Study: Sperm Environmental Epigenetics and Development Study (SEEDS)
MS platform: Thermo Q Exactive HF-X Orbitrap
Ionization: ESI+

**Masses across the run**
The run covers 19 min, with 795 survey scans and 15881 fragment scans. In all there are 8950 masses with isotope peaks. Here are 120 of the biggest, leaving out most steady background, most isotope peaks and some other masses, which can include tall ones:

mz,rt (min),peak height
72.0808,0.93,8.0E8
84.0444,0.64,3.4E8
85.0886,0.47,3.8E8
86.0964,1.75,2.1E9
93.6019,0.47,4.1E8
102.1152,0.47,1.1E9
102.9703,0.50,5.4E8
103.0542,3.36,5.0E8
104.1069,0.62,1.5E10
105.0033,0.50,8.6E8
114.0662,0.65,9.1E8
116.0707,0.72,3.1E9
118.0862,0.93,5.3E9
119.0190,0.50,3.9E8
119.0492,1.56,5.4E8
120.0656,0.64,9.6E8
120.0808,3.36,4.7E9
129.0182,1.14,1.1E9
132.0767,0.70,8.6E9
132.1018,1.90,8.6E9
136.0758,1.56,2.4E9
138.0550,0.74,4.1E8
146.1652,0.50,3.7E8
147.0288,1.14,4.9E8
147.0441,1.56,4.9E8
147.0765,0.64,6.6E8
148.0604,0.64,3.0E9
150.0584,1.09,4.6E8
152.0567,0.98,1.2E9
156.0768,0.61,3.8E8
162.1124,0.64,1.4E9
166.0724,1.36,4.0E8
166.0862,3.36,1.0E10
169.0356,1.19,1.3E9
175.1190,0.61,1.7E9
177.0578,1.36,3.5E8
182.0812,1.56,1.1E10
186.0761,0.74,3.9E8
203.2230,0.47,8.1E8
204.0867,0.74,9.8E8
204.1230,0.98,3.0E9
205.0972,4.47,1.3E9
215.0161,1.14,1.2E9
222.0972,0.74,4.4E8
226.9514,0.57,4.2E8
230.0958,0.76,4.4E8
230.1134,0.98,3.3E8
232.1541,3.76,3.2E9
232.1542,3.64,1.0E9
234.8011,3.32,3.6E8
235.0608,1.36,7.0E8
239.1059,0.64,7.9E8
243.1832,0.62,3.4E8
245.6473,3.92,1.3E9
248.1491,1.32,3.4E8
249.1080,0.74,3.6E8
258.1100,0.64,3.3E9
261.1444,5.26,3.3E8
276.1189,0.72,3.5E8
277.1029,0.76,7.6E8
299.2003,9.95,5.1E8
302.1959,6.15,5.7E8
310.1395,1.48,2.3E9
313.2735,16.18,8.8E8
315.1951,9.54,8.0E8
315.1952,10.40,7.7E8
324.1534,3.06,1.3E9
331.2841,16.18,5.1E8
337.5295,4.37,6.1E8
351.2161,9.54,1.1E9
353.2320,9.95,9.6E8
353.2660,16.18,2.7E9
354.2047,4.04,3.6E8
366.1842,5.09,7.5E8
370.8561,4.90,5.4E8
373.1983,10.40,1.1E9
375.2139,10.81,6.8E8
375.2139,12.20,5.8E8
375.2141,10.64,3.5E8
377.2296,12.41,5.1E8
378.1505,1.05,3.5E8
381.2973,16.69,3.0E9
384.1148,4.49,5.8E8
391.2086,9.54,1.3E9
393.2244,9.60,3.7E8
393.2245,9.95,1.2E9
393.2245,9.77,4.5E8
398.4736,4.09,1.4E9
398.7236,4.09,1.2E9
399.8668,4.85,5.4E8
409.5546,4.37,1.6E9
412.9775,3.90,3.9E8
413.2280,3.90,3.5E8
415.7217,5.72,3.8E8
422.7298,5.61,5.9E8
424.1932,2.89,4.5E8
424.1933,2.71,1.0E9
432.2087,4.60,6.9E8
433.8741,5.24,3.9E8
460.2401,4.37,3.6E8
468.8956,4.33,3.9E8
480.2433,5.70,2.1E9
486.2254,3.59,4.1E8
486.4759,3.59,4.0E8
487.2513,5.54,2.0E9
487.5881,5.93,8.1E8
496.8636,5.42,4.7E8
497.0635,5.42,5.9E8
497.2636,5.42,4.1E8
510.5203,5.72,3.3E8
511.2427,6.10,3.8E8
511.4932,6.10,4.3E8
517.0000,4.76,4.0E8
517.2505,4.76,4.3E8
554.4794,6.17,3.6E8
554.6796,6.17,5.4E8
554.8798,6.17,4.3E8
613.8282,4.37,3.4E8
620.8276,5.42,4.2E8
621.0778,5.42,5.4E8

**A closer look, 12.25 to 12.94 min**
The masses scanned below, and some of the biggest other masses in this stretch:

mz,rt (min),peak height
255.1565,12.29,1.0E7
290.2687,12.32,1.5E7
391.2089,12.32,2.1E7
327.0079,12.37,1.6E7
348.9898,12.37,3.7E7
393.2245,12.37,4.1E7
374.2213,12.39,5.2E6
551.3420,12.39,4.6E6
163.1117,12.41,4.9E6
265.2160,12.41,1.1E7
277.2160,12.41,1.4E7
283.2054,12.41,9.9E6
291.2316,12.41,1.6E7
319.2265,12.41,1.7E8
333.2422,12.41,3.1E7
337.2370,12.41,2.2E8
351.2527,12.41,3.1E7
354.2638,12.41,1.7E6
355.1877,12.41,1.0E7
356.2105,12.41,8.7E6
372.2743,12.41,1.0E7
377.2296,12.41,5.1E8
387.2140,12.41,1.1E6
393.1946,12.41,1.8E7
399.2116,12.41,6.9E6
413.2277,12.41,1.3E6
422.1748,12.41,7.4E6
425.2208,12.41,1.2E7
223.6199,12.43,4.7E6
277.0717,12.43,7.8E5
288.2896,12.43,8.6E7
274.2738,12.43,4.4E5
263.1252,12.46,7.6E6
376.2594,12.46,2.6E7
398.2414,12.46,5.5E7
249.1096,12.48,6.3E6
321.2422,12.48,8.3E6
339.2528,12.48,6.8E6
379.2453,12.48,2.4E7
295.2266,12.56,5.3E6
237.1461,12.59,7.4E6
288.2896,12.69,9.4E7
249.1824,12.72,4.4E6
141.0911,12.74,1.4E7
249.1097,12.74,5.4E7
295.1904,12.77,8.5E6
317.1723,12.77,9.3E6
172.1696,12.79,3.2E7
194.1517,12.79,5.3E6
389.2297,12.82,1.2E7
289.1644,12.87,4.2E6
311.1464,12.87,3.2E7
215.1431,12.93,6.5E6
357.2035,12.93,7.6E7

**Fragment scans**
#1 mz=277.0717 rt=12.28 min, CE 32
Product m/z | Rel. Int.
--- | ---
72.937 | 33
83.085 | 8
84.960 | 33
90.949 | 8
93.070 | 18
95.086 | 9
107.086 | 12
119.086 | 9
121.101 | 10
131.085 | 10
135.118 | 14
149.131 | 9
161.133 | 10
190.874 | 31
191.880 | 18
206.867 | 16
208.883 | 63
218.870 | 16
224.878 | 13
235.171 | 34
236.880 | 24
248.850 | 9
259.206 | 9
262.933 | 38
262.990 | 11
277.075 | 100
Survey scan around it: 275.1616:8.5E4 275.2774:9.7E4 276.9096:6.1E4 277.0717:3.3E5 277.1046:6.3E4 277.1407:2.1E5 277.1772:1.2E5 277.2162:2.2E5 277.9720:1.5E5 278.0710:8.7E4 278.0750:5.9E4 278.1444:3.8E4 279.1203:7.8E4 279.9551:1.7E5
Reads as inorganic or metal-containing ion. A better scan would help confirm this. The spectrum may be mixed.

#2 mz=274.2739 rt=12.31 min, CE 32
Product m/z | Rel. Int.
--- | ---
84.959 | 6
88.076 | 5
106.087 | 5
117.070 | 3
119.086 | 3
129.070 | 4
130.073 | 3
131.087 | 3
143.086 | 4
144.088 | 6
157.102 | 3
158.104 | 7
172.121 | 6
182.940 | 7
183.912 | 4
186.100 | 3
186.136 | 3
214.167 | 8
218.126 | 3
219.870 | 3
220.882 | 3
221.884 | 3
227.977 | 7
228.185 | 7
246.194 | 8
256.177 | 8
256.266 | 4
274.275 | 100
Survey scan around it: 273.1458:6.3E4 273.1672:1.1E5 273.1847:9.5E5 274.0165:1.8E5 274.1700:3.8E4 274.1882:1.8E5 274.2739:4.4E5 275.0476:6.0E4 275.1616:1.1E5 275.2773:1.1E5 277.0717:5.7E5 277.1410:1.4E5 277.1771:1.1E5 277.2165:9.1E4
Ion formula probably C16H36NO2+.

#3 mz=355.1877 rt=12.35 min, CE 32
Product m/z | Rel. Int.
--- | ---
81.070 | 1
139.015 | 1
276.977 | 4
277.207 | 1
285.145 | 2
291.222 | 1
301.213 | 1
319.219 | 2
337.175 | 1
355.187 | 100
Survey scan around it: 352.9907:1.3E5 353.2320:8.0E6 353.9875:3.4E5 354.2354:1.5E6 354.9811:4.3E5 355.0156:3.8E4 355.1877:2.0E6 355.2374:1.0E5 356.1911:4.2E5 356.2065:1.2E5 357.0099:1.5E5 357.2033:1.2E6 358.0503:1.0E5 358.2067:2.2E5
Ion formula probably C20H28NaO4+. A better scan would help confirm this.

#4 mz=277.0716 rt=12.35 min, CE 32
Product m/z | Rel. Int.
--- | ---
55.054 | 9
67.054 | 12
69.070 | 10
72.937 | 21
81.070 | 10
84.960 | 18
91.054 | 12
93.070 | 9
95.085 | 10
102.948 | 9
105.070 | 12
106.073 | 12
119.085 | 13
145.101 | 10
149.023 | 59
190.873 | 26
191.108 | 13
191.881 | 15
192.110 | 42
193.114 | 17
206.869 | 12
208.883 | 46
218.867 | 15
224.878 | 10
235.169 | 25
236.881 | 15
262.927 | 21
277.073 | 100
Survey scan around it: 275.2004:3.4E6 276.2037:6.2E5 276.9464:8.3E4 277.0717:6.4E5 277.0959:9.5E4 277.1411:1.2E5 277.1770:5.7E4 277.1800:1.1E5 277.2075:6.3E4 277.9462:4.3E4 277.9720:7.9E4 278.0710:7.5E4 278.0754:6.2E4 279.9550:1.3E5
Reads as inorganic or metal-containing ion. A better scan would help confirm this.

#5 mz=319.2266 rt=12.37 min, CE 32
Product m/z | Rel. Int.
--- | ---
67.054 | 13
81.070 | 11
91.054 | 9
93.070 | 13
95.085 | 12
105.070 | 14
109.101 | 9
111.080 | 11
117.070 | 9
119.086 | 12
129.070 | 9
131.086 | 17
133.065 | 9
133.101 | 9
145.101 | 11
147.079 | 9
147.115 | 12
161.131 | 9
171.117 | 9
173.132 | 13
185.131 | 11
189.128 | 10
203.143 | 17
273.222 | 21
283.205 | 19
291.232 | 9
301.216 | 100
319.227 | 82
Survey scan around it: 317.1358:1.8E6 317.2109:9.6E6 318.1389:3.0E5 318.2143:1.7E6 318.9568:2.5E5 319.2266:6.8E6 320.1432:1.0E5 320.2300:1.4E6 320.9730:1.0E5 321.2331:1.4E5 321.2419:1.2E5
The ion is C20H31O3+.
Annotated peaks:
  67.054: C5H7+
  81.070: C6H9+
  91.054: C7H7+
  93.070: C7H9+
  95.085: C7H11+
  105.070: C8H9+
  109.101: C8H13+
  111.080: C7H11O+
  117.070: C9H9+
  119.086: C9H11+
  129.070: C10H9+
  131.086: C10H11+
  133.065: C9H9O+
  133.101: C10H13+
  145.101: C11H13+
  171.117: C13H15+
  173.132: C13H17+
  189.128: C13H17O+
  203.143: C14H19O+
  273.222: C19H29O+ (loss of CH2O2)
  283.205: C20H27O+ (loss of 2 H2O)
  291.232: C19H31O2+ (loss of CO)
  301.216: C20H29O2+ (loss of H2O)
  319.227: precursor

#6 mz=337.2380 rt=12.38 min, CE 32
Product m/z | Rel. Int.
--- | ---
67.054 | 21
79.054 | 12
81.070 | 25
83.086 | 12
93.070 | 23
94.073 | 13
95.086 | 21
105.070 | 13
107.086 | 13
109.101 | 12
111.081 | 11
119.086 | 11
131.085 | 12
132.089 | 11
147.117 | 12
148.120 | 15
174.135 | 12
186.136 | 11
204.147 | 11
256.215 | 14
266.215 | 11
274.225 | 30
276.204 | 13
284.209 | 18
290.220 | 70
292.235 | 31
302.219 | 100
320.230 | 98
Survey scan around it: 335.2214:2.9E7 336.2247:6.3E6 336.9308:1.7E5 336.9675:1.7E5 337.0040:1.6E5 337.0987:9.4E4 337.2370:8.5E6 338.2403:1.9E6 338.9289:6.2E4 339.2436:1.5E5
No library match. No formula scored well. Low-mass fragments fit 174.135 C6H16N5O+, 147.117 C11H15+, 131.085 C10H11+, 119.086 C9H11+, 111.081 C7H11O+, 109.101 C8H13+, 107.086 C8H11+, 105.070 C8H9+, 95.086 C7H11+, 93.070 C7H9+, 83.086 C6H11+, 81.070 C6H9+, 79.054 C6H7+, 67.054 C5H7+.

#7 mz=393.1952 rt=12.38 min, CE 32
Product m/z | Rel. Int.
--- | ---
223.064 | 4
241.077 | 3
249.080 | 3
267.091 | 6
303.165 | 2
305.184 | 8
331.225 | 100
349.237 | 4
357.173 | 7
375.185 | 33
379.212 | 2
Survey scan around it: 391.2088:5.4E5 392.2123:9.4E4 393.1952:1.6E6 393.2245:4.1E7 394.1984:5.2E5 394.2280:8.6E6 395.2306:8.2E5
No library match. Ranked ion formulas (unconfirmed): C19H29N4O3S+ 0.44. Precursor loses H2O to 375.185. The spectrum may be mixed.

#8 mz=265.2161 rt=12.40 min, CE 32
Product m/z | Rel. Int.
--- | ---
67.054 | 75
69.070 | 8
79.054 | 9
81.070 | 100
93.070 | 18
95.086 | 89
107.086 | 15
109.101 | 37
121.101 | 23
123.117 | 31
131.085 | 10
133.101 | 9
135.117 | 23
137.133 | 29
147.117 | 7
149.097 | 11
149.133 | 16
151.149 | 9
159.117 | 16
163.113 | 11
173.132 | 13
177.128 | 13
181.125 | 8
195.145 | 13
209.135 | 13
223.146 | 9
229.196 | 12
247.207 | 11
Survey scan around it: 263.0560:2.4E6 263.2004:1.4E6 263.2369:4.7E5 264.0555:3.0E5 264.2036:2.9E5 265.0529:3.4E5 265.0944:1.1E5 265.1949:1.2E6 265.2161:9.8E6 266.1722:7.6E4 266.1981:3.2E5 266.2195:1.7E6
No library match. Ranked ion formulas (unconfirmed): C17H29O2+ 0.94. Assuming C17H29O2+: fragment formulas: 177.128 C12H17O+, 163.113 C11H15O+, 151.149 C11H19+, 149.133 C11H17+, 149.097 C10H13O+, 147.117 C11H15+, 137.133 C10H17+, 135.117 C10H15+, 133.101 C10H13+, 131.085 C10H11+, 123.117 C9H15+, 121.101 C9H13+, 109.101 C8H13+, 107.086 C8H11+, 95.086 C7H11+, 93.070 C7H9+, 81.070 C6H9+, 79.054 C6H7+, 69.070 C5H9+, 67.054 C5H7+.

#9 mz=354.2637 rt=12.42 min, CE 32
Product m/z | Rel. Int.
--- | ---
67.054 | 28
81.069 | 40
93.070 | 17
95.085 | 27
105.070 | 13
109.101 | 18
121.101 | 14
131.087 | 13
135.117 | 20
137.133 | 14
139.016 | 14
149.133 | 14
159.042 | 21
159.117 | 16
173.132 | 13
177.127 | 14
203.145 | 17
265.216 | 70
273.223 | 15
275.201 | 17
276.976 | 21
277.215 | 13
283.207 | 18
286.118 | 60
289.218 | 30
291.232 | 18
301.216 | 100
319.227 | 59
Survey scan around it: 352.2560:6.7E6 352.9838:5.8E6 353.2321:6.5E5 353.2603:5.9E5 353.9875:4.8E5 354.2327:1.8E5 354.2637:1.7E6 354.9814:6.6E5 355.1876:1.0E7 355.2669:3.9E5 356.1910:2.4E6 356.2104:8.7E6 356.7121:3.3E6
[M+NH4]+ of C20H32O4; best candidate, uncertain: Prostaglandin A1, CCCCCC(O)C=CC1C=CC(=O)C1CCCCCCC(=O)O.
Annotated peaks:
  67.054: C5H7+
  81.069: C6H9+
  93.070: C7H9+
  95.085: C7H11+
  105.070: C8H9+
  109.101: C8H13+
  121.101: C9H13+
  135.117: C10H15+
  137.133: C10H17+
  149.133: C11H17+
  159.117: C12H15+
  173.132: C13H17+
  177.127: C12H17O+
  265.216: C17H29O2+ (loss of C3H7NO2)
  275.201: C18H27O2+
  291.232: C19H31O2+ (loss of CH5NO2)
  301.216: C20H29O2+ (loss of 2 H2O + NH3)
  319.227: C20H31O3+ (loss of H2O + NH3)
Possible structures for C20H32O4 [M+NH4]+ (probability):
  0.58 Prostaglandin A1, CCCCCC(O)C=CC1C=CC(=O)C1CCCCCCC(=O)O
  0.23 Bicyclo Prostaglandin E1, CCCCC1C(=O)CCC2C(CCCCCCC(=O)O)C(=O)CC12
  0.06 CCCCCCC#CC1C(O)CC(=O)C1CCCCCCC(=O)O
  0.04 CCCCCC1=CCC2C(CC(=O)C2CCCCCCC(=O)O)O1
  0.09 not listed

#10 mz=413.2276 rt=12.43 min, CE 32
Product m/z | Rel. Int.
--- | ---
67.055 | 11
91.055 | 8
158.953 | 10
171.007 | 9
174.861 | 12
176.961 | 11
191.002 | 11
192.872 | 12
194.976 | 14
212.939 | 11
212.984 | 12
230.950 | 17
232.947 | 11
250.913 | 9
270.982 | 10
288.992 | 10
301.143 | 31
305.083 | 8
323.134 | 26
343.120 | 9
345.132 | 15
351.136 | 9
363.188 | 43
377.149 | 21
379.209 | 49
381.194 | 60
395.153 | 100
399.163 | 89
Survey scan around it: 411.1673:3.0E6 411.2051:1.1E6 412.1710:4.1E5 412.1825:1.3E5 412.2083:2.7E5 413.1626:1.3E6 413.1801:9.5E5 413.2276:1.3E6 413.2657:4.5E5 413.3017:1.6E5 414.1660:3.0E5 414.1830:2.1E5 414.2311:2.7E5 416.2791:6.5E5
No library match. No formula scored well. Low-mass fragments fit 91.055 C7H7+, 67.055 C5H7+. The spectrum may be mixed.

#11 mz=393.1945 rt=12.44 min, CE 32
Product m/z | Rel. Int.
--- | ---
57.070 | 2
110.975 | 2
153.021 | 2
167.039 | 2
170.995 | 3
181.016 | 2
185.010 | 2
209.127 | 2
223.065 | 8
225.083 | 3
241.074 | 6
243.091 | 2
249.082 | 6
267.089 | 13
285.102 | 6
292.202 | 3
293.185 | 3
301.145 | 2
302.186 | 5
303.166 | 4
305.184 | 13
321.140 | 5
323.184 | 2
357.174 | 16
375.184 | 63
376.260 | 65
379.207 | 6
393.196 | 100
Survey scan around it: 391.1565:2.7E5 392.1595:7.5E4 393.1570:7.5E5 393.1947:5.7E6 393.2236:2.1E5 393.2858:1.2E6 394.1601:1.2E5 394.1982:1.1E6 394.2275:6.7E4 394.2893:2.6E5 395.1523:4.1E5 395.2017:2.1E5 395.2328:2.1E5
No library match. No formula scored well. Precursor loses H2O to 375.184, 2 H2O to 357.174.

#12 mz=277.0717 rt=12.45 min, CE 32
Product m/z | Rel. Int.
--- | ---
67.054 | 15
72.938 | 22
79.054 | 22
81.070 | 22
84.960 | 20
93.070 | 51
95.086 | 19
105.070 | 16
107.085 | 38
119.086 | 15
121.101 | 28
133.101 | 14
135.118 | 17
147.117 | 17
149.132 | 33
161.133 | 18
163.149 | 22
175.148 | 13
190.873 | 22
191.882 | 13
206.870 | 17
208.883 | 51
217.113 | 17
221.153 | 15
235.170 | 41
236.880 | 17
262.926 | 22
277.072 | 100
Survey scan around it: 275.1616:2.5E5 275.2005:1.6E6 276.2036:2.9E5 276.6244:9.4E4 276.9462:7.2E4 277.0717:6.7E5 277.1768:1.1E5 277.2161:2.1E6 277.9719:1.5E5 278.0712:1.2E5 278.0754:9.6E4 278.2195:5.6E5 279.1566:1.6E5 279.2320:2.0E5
Reads as inorganic or metal-containing ion. A better scan would help confirm this. The spectrum may be mixed.

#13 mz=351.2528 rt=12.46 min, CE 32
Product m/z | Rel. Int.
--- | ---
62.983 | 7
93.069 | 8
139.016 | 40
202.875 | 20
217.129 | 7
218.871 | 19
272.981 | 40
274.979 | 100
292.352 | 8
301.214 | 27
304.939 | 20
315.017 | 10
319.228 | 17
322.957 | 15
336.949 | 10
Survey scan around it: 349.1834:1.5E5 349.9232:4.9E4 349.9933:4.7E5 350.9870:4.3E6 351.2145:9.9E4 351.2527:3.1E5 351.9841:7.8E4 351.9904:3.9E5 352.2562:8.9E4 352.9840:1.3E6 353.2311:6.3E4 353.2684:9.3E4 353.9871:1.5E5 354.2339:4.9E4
The ion is C21H35O4+. A better scan would help confirm this. The spectrum may be mixed.

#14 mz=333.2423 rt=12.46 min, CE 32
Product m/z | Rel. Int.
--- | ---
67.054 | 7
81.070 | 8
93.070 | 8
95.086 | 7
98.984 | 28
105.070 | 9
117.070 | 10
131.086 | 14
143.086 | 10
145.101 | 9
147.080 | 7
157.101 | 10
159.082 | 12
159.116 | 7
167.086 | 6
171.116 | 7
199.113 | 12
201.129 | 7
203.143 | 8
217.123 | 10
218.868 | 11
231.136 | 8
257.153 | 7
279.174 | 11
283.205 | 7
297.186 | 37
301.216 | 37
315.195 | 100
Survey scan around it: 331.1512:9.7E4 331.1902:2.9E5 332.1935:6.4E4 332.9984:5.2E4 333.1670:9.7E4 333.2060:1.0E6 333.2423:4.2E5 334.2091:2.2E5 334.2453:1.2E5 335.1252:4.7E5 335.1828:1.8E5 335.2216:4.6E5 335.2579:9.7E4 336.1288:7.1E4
Ion formula probably C21H33O3+. The spectrum may be mixed.

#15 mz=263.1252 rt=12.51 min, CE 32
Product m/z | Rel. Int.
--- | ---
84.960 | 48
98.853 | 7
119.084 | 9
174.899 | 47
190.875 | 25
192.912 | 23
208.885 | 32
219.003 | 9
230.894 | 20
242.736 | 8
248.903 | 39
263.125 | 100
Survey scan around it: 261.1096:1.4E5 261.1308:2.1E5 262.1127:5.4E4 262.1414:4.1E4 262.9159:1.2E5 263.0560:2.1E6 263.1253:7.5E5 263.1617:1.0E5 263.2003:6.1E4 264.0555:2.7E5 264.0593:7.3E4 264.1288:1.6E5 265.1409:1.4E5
Reads as inorganic or metal-containing ion. The spectrum may be mixed.

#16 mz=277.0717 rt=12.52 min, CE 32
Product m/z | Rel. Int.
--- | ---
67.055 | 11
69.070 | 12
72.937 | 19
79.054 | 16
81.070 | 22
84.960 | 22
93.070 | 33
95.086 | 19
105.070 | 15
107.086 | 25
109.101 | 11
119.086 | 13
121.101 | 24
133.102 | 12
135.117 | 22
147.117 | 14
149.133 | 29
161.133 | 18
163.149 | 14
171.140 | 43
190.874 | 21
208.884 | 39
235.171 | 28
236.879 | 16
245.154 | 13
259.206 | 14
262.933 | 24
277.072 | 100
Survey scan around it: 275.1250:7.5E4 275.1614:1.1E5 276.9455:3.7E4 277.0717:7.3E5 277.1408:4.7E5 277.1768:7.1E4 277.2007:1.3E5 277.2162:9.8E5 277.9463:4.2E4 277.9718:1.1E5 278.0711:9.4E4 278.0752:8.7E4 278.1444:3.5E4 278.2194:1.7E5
Reads as inorganic or metal-containing ion. A better scan would help confirm this. The spectrum may be mixed.

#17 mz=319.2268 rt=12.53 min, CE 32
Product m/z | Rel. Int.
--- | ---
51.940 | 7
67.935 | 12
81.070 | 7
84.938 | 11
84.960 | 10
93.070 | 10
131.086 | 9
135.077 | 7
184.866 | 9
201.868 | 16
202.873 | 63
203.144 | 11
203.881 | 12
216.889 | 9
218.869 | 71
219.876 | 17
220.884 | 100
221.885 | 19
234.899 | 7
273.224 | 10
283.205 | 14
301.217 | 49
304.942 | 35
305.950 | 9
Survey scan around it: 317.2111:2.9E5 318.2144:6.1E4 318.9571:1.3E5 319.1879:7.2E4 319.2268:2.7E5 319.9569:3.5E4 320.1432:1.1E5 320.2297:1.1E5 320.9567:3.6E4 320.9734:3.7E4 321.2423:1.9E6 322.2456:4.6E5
Appears at about the same time as scan 9, and together they fit one molecule, C20H32O4, as [M+NH4]+ there and [M+H-H2O]+ here. Without that clue: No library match. No formula scored well. Precursor loses H2O to 301.217, 2 H2O to 283.205. Low-mass fragments fit 93.070 C7H9+, 81.070 C6H9+.

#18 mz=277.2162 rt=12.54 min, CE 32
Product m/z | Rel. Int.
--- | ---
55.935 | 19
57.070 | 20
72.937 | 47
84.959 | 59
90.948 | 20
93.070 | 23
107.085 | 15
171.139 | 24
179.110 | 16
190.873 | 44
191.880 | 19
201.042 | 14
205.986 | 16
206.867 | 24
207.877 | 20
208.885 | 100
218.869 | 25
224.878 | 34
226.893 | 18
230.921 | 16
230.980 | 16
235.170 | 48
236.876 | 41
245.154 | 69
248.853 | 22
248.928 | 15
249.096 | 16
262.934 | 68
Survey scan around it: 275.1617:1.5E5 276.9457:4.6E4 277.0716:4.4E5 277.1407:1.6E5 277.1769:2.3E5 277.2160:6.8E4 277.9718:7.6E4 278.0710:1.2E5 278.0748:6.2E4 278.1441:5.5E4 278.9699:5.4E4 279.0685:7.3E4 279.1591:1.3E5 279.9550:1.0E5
The ion is C18H29O2+. A better scan would help confirm this. The spectrum may be mixed.

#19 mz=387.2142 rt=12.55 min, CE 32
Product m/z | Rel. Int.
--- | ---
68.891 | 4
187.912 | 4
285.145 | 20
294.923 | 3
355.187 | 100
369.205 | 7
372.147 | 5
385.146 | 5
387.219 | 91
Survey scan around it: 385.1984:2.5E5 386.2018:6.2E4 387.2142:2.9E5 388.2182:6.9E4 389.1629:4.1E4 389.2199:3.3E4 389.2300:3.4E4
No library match. Ranked ion formulas (unconfirmed): C21H32NaO5+ 0.08. Precursor loses CH4O to 355.187.

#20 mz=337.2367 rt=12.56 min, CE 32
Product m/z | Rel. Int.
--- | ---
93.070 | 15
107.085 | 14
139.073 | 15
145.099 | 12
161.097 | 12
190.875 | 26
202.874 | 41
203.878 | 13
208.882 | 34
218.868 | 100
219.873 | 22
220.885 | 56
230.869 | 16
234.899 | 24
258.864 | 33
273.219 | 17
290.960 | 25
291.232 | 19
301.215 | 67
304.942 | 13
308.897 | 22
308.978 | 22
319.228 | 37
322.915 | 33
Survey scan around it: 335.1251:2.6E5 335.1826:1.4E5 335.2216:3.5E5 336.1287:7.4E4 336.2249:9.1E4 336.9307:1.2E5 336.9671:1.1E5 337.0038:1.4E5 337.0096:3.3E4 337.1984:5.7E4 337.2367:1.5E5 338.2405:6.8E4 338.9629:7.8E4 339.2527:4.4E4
Appears at about the same time as scan 9, and together they fit one molecule, C20H32O4, as [M+NH4]+ there and [M+H]+ here. So this ion is probably C20H33O4+.

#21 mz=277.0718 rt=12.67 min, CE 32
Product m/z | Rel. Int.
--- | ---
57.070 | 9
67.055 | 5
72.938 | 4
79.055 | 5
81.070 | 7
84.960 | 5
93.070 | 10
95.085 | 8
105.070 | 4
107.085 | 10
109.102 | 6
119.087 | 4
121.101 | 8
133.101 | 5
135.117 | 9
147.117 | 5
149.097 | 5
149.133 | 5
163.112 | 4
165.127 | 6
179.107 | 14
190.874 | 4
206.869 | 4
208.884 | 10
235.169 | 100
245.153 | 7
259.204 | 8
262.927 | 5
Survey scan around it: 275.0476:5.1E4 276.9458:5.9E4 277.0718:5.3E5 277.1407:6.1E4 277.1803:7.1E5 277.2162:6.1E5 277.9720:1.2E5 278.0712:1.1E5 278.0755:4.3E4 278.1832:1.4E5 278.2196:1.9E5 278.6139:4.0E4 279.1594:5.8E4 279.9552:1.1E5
Reads as inorganic or metal-containing ion. A better scan would help confirm this. The spectrum may be mixed.

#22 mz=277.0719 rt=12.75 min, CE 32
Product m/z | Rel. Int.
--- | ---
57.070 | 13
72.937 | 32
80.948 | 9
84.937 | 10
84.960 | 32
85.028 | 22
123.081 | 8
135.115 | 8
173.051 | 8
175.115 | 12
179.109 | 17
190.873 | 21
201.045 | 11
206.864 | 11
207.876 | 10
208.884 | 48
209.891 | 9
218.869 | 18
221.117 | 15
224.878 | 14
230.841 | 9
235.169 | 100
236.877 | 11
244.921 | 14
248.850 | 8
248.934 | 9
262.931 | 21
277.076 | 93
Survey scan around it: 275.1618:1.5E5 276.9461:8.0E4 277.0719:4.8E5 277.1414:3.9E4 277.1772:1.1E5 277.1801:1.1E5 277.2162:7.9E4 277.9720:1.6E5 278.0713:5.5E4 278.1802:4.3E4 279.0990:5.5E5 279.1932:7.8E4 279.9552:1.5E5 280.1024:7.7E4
Reads as inorganic or metal-containing ion.

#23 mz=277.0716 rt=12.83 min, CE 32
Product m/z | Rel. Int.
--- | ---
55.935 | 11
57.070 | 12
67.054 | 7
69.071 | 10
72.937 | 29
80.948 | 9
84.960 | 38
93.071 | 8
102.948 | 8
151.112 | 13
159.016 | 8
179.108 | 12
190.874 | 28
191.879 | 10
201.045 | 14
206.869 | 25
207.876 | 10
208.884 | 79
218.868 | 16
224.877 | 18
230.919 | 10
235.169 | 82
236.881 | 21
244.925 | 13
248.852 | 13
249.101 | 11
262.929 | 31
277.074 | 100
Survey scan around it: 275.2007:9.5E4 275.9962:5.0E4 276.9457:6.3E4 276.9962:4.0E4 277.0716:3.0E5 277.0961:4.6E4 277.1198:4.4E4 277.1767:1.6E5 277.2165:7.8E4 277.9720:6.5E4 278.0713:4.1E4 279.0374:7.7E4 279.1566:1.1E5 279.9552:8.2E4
Reads as inorganic or metal-containing ion. The spectrum may be mixed.

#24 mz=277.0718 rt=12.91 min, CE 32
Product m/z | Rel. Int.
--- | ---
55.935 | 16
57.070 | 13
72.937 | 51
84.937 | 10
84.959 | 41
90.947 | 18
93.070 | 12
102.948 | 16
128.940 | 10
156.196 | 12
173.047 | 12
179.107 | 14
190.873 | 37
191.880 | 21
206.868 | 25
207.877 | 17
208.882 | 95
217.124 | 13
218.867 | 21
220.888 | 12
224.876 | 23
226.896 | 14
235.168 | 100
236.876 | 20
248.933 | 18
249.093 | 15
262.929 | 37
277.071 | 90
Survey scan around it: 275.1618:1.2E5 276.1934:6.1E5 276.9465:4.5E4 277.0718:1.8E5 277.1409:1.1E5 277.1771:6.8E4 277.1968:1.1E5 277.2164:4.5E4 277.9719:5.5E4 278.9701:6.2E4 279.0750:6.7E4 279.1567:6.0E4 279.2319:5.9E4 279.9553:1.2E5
Reads as inorganic or metal-containing ion. The spectrum may be mixed.

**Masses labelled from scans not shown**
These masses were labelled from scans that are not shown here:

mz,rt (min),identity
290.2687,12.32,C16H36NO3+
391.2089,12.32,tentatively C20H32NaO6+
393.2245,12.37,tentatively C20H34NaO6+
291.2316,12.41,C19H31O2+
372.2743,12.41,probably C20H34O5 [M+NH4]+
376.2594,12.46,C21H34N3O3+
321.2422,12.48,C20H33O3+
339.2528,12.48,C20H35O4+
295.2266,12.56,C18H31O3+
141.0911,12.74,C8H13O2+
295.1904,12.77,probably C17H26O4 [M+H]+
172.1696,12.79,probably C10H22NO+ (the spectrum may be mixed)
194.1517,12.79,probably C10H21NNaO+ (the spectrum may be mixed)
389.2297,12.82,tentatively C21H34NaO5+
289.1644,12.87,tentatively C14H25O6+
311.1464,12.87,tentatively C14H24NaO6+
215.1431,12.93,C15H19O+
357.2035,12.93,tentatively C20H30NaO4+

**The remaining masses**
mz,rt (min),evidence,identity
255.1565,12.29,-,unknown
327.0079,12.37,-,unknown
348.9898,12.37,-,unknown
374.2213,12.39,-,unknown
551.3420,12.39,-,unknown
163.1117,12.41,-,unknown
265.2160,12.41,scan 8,unknown
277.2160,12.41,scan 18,probably C18H29O2+ (the spectrum may be mixed)
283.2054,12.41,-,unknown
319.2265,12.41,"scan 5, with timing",probably [M+H-H2O]+ of the molecule that gives 354.2638 (tentatively Prostaglandin A1)
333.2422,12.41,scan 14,tentatively C21H33O3+ (the spectrum may be mixed)
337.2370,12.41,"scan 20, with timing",probably [M+H]+ of the molecule that gives 354.2638 (tentatively Prostaglandin A1)
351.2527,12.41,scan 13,probably C21H35O4+ (the spectrum may be mixed)
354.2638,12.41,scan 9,"tentatively Prostaglandin A1, C20H32O4 [M+NH4]+"
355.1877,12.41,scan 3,tentatively C20H28NaO4+
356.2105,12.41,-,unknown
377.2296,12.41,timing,probably [M+Na]+ of the molecule that gives 372.2743 (C20H34O5)
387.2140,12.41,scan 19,unknown
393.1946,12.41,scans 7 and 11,unknown
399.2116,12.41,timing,probably [M+2Na-H]+ of the molecule that gives 372.2743 (C20H34O5)
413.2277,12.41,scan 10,unknown
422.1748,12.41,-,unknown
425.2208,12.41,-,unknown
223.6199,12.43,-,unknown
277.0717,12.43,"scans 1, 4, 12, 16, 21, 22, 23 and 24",probably an inorganic or metal-containing ion
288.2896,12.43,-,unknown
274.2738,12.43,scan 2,tentatively C16H36NO2+
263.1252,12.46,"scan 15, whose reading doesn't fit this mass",unknown
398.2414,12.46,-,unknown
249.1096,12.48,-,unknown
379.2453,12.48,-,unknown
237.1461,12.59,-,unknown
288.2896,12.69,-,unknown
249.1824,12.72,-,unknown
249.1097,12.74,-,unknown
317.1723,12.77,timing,probably [M+Na]+ of the molecule that gives 295.1904 (C17H26O4)

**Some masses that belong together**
- At 12.41 min, 3 masses probably come from one molecule, tentatively Prostaglandin A1 (C20H32O4): 354.2638 [M+NH4]+, 337.2370 [M+H]+ and 319.2265 [M+H-H2O]+.
- At 12.41 min, 3 masses probably come from one molecule, C20H34O5: 372.2743 [M+NH4]+, 377.2296 [M+Na]+ and 399.2116 [M+2Na-H]+.
- At 12.77 min, 2 masses probably come from one molecule, C17H26O4: 295.1904 [M+H]+ and 317.1723 [M+Na]+.